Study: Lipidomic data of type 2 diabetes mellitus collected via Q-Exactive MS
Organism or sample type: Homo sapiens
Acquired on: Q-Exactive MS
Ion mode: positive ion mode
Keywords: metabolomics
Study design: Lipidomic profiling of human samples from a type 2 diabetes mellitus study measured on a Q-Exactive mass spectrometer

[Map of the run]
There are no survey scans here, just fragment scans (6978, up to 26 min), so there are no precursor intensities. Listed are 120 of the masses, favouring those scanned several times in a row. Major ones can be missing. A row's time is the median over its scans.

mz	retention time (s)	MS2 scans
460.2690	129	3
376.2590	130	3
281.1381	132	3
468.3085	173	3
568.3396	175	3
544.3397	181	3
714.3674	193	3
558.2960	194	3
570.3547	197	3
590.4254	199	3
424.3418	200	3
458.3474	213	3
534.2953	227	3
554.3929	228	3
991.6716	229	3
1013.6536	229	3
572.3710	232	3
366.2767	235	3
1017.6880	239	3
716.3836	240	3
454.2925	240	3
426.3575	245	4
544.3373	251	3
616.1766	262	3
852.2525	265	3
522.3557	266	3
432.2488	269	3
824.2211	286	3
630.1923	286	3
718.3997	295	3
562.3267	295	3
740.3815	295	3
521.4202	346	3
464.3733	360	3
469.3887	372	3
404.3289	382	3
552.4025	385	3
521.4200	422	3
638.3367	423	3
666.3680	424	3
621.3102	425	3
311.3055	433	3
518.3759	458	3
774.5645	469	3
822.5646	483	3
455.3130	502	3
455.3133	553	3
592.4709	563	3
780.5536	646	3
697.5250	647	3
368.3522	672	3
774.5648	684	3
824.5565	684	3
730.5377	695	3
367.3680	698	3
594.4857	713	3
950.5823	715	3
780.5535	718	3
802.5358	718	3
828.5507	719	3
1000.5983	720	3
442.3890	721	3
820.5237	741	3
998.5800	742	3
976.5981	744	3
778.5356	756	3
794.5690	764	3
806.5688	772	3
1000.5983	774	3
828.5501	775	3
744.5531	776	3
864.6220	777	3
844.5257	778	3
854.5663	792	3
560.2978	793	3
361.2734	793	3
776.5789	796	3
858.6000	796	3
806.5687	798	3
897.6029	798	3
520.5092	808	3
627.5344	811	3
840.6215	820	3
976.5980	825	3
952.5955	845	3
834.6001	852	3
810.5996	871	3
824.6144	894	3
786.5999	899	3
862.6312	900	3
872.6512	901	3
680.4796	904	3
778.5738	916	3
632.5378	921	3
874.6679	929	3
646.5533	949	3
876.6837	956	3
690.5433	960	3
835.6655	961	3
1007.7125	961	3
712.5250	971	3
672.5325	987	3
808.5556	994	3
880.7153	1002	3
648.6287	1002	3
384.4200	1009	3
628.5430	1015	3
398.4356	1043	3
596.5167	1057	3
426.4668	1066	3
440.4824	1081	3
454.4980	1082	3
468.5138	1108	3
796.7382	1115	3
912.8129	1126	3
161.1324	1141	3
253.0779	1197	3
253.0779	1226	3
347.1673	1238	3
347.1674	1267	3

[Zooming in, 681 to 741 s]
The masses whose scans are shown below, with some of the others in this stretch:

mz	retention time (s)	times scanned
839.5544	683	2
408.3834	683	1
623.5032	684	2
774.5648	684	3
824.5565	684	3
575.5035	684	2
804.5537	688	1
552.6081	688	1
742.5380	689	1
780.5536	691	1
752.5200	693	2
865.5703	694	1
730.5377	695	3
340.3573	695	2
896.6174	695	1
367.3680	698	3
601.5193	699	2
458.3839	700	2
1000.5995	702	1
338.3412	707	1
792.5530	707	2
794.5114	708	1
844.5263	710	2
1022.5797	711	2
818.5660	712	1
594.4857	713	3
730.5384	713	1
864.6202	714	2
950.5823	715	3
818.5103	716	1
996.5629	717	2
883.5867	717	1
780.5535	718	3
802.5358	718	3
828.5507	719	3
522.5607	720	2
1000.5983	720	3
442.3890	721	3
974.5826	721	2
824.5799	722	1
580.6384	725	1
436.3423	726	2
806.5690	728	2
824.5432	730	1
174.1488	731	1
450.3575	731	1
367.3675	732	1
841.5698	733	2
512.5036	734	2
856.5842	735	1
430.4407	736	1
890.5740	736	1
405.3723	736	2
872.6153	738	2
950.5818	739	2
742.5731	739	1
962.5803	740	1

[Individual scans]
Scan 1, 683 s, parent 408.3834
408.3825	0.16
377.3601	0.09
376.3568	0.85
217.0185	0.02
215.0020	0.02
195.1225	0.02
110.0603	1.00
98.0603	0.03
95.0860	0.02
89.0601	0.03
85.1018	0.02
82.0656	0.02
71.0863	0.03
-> Tentative composition C26H50NO2+.
Assigned peaks: 110.0603: C6H8NO+; 408.3825: C26H50NO2+ precursor

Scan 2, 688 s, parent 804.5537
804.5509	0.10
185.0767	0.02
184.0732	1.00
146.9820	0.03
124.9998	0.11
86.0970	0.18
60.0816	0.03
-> Ion C46H79NO8P+, likely [M+H]+ of C46H78NO8P; structure open. Likely class: Glycerophospholipids.
Assigned peaks: 86.0970: C5H12N+; 124.9998: C2H6O4P+; 184.0732: C5H15NO4P+; 804.5509: C46H79NO8P+ precursor

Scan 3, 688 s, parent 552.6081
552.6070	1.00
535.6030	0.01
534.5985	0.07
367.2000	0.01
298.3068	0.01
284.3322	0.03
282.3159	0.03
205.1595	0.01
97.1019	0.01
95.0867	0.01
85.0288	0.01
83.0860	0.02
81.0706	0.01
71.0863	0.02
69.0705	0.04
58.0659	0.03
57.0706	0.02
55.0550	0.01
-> Ion C37H78NO+, likely [M+H]+ of C37H77NO; structure open.
Structure candidates for C37H77NO [M+H]+, most likely first: CCCCCCCCCCCCCCCCCCN(C)CC(O)CCCCCCCCCCCCCCCC (in silico) (12%); something else (88%)
Assigned peaks: 55.0550: C4H7+; 57.0706: C4H9+; 58.0659: C3H8N+; 69.0705: C5H9+; 71.0863: C5H11+; 81.0706: C6H9+; 83.0860: C6H11+; 95.0867: C7H11+; 97.1019: C7H13+; 282.3159: C19H40N+; 284.3322: C19H42N+; 534.5985: C37H76N+ (H2O lost); 552.6070: C37H78NO+ precursor

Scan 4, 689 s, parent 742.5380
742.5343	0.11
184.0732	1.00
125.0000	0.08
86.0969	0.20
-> The ion is C41H77NO8P+. Likely class: Glycerophospholipids.
Assigned peaks: 86.0969: C5H12N+; 125.0000: C2H6O4P+; 184.0732: C5H15NO4P+; 742.5343: C41H77NO8P+ precursor

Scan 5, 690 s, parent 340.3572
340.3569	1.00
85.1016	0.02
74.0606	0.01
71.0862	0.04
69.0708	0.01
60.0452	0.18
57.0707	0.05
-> Ion C22H46NO+, likely [M+H]+ of C22H45NO; structure open.
Structure candidates for C22H45NO [M+H]+, most likely first: N-icosylacetamide, CCCCCCCCCCCCCCCCCCCCNC(C)=O (47%); something else (53%)
Assigned peaks: 57.0707: C4H9+; 60.0452: C2H6NO+; 69.0708: C5H9+; 71.0862: C5H11+; 85.1016: C6H13+; 340.3569: C22H46NO+ precursor

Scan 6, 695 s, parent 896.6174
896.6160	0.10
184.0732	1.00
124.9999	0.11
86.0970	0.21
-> Tentative composition C53H87NO8P+. This scan alone may not settle the call.
Assigned peaks: 86.0970: C5H12N+; 124.9999: C2H6O4P+; 184.0732: C5H15NO4P+; 896.6160: C53H87NO8P+ precursor

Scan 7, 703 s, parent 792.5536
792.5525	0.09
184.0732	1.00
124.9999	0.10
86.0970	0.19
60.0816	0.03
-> The ion is C45H79NO8P+.
Assigned peaks: 86.0970: C5H12N+; 124.9999: C2H6O4P+; 184.0732: C5H15NO4P+; 792.5525: C45H79NO8P+ precursor

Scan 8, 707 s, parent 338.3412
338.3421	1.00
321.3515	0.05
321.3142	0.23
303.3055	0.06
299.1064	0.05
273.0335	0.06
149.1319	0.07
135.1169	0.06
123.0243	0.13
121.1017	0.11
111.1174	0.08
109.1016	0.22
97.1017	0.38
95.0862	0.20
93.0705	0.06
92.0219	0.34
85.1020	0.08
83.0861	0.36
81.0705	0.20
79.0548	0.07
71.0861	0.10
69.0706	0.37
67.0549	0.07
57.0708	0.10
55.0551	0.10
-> The ion is C22H44NO+.
Assigned peaks: 55.0551: C4H7+; 57.0708: C4H9+; 67.0549: C5H7+; 69.0706: C5H9+; 71.0861: C5H11+; 79.0548: C6H7+; 81.0705: C6H9+; 83.0861: C6H11+; 85.1020: C6H13+; 93.0705: C7H9+; 95.0862: C7H11+; 97.1017: C7H13+; 109.1016: C8H13+; 111.1174: C8H15+; 121.1017: C9H13+; 135.1169: C10H15+; 303.3055: C22H39+ (H2O + NH3 lost); 338.3421: C22H44NO+ precursor

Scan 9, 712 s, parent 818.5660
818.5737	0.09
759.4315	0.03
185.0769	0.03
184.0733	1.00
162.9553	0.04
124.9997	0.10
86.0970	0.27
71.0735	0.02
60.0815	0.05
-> The ion is C47H81NO8P+. Likely class: Glycerophospholipids.
Assigned peaks: 60.0815: C3H10N+; 86.0970: C5H12N+; 124.9997: C2H6O4P+; 184.0733: C5H15NO4P+; 818.5737: C47H81NO8P+ precursor

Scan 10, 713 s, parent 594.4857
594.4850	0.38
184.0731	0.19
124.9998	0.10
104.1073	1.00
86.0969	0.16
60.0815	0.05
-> The ion is C32H69NO6P+.
Assigned peaks: 60.0815: C3H10N+; 86.0969: C5H12N+; 104.1073: C5H14NO+; 124.9998: C2H6O4P+; 184.0731: C5H15NO4P+; 594.4850: C32H69NO6P+ precursor

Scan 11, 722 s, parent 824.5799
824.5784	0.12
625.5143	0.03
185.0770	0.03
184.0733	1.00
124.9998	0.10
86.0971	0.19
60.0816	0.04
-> Lipid PC 38:5;O (C46H82NO9P, [M+H]+); chains and positions are not fixed.
Assigned peaks: 86.0971: C5H12N+; 124.9998: C2H6O4P+; 184.0733: C5H15NO4P+; 824.5784: C46H83NO9P+ precursor

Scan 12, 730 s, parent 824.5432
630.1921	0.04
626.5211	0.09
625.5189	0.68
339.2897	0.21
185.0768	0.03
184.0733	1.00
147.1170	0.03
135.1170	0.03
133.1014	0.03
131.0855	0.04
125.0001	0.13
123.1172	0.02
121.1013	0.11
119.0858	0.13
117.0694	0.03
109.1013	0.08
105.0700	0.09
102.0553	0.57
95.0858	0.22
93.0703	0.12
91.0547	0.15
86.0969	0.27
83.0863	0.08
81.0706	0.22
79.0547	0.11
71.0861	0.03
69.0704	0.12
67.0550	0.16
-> Ion C45H79NO10P+, likely [M+H]+ of C45H78NO10P; structure open. Likely class: Glycerophospholipids.
Structure candidates for C45H78NO10P [M+H]+, most likely first: CCCCCC=CCC=CCC=CCC=CCCCC(=O)OCC(COP(=O)(O)OCCNCC(=O)O)OC(=O)CCCCCCCC=CCCCCCCCC (12%); CCCCCC=CCC=CCC=CCC=CCCCC(=O)OC(COC(=O)CCCCCCCC=CCCCCCCCC)COP(=O)(O)OCCNCC(=O)O (in silico) (9%); something else (79%)
Assigned peaks: 67.0550: C5H7+; 69.0704: C5H9+; 79.0547: C6H7+; 81.0706: C6H9+; 83.0863: C6H11+; 86.0969: C5H12N+; 91.0547: C7H7+; 93.0703: C7H9+; 95.0858: C7H11+; 102.0553: C4H8NO2+; 105.0700: C8H9+; 109.1013: C8H13+; 119.0858: C9H11+; 121.1013: C9H13+; 125.0001: C2H6O4P+; 184.0733: C5H15NO4P+; 339.2897: C21H39O3+

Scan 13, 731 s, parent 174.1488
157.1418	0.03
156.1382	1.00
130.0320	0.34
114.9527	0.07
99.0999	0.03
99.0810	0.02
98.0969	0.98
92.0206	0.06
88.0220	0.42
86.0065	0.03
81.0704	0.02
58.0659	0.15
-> The ion is C9H20NO2+.
Assigned peaks: 58.0659: C3H8N+ (C6H12O2 lost); 98.0969: C6H12N+ (C3H8O2 lost); 156.1382: C9H18NO+ (H2O lost)

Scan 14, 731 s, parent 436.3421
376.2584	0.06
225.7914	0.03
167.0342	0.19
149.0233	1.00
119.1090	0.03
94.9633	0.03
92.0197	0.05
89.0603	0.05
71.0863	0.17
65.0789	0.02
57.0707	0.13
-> Ion C26H46NO4+, likely [M+NH4]+ of C26H42O4; structure open.
Structure candidates for C26H42O4 [M+NH4]+, most likely first: Dinonyl phthalate, CCCCCCCCCOC(=O)c1ccccc1C(=O)OCCCCCCCCC (11%); Octyl decyl phthalate, CCCCCCCCCCOC(=O)c1ccccc1C(=O)OCCCCCCCC (5%); 1-O-heptyl 2-O-undecyl benzene-1,2-dicarboxylate, CCCCCCCCCCCOC(=O)c1ccccc1C(=O)OCCCCCCC (4%); bis(2-ethylheptyl) benzene-1,2-dicarboxylate, CCCCCC(CC)COC(=O)c1ccccc1C(=O)OCC(CC)CCCCC (3%); something else (77%)
Assigned peaks: 57.0707: C4H9+; 71.0863: C5H11+; 149.0233: C8H5O3+; 167.0342: C8H7O4+

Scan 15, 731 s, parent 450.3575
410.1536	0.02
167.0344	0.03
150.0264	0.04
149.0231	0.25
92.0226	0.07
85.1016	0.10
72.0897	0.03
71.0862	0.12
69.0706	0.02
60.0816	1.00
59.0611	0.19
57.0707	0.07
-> Small ions: 85.1016 C6H13+, 71.0862 C5H11+. No formula scored well. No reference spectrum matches.

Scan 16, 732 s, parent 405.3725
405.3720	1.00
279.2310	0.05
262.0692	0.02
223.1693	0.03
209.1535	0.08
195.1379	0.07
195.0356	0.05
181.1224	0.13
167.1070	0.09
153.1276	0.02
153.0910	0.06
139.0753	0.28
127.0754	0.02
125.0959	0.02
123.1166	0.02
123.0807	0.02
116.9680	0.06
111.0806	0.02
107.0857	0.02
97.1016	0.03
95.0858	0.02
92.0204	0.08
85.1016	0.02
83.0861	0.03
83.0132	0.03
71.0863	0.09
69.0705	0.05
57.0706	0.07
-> Small ions: 153.1276 C10H17O+, 127.0754 C7H11O2+, 123.0807 C8H11O+, 111.0806 C7H11O+, 107.0857 C8H11+, 97.1016 C7H13+, 95.0858 C7H11+, 85.1016 C6H13+, 83.0861 C6H11+, 83.0132 C4H3O2+, 69.0705 C5H9+. No formula scored well. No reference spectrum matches.

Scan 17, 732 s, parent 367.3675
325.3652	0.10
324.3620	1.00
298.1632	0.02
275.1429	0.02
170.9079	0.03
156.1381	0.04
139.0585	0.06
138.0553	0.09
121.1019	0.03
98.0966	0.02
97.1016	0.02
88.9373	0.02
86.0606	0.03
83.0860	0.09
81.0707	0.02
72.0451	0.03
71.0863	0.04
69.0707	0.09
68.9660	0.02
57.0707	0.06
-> Ion C23H47N2O+, likely [M+H]+ of C23H46N2O; structure open.

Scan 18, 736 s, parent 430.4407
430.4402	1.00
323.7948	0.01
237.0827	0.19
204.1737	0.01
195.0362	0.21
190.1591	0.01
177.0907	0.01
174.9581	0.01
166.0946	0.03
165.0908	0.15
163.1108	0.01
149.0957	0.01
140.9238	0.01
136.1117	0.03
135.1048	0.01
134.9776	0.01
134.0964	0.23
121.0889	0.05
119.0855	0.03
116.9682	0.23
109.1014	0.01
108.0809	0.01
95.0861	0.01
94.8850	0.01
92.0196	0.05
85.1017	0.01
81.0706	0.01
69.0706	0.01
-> Small ions: 134.0964 C9H12N+, 119.0855 C9H11+, 108.0809 C7H10N+. No formula scored well. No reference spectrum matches.

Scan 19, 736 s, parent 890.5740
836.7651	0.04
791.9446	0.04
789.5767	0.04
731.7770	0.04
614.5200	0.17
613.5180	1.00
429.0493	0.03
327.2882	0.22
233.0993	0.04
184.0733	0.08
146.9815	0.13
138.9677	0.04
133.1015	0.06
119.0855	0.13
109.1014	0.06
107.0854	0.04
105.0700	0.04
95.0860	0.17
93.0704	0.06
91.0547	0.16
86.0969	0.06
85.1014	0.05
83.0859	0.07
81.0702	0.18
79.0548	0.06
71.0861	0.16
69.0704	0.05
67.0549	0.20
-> The ion is C46H85NO13P+.

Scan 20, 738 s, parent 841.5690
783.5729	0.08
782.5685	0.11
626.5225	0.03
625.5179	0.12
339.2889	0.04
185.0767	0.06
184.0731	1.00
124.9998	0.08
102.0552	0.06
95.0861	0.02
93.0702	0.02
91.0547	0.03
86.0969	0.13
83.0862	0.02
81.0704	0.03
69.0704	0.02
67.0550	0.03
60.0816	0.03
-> Appears at about the same time as scan 12, and together they fit one molecule, C45H78NO10P, as [M+H]+ there and [M+NH4]+ here. So this ion is probably C45H82N2O10P+.
Assigned peaks: 86.0969: C5H12N+; 102.0552: C4H8NO2+; 124.9998: C2H6O4P+; 184.0731: C5H15NO4P+

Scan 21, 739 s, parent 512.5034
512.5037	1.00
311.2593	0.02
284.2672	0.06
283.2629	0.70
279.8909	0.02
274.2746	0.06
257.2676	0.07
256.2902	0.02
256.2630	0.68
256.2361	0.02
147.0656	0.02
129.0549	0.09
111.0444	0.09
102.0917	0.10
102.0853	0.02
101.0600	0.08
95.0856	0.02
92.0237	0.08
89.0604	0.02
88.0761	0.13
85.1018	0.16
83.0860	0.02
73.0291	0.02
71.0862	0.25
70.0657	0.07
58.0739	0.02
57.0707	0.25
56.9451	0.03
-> The ion is C32H66NO3+.

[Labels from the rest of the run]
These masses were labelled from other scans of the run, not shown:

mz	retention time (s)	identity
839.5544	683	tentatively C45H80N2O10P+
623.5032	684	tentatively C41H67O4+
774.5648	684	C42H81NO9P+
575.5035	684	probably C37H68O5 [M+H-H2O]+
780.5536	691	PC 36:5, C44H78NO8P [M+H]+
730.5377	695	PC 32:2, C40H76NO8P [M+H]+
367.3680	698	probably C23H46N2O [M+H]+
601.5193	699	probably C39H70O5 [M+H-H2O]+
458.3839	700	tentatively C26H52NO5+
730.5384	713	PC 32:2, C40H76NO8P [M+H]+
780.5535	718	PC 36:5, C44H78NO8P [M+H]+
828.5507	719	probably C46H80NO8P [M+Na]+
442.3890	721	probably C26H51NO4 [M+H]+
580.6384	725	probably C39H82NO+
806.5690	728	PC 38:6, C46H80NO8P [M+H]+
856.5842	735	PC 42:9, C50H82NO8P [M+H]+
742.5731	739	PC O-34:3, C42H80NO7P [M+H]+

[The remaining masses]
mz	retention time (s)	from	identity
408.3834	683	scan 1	tentatively C26H50NO2+
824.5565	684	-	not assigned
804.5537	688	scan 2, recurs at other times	probably C46H78NO8P [M+H]+ (perhaps background, or a peak's tail)
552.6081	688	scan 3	probably C37H77NO [M+H]+
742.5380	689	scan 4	C41H77NO8P+
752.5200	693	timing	probably [M+Na]+ of the molecule that gives 730.5377 (PC 32:2)
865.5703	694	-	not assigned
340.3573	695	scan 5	probably C22H45NO [M+H]+
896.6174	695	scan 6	tentatively C53H87NO8P+
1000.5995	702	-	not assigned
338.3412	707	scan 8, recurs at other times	C22H44NO+ (perhaps background, or a peak's tail)
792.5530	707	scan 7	C45H79NO8P+
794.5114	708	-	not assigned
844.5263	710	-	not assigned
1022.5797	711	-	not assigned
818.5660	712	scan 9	C47H81NO8P+
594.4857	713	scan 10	C32H69NO6P+
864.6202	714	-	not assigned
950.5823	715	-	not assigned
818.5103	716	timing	probably [M+K]+ of the molecule that gives 780.5535 (PC 36:5)
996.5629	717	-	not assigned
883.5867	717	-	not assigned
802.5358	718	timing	probably [M+Na]+ of the molecule that gives 780.5535 (PC 36:5)
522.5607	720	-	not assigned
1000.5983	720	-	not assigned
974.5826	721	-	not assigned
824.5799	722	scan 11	PC 38:5;O, C46H82NO9P [M+H]+
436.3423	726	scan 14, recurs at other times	probably C26H42O4 [M+NH4]+ (perhaps background, or a peak's tail)
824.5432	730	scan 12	probably C45H78NO10P [M+H]+
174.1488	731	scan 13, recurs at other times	C9H20NO2+ (perhaps background, or a peak's tail)
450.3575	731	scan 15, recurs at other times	not assigned (perhaps background, or a peak's tail)
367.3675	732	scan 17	probably C23H46N2O [M+H]+
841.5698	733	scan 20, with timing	probably [M+NH4]+ of the molecule that gives 824.5432 (C45H78NO10P)
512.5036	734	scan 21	probably C32H66NO3+
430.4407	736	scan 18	not assigned
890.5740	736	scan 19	probably C46H85NO13P+
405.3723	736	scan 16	not assigned
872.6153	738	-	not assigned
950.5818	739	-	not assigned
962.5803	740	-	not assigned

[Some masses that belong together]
- At 695 s, 2 masses probably come from one molecule, PC 32:2 (C40H76NO8P): 730.5377 [M+H]+ and 752.5200 [M+Na]+.
- At 718 s, 3 masses probably come from one molecule, PC 36:5 (C44H78NO8P): 780.5535 [M+H]+, 802.5358 [M+Na]+ and 818.5103 [M+K]+.
- At 730 s, 2 masses probably come from one molecule, C45H78NO10P: 824.5432 [M+H]+ and 841.5698 [M+NH4]+.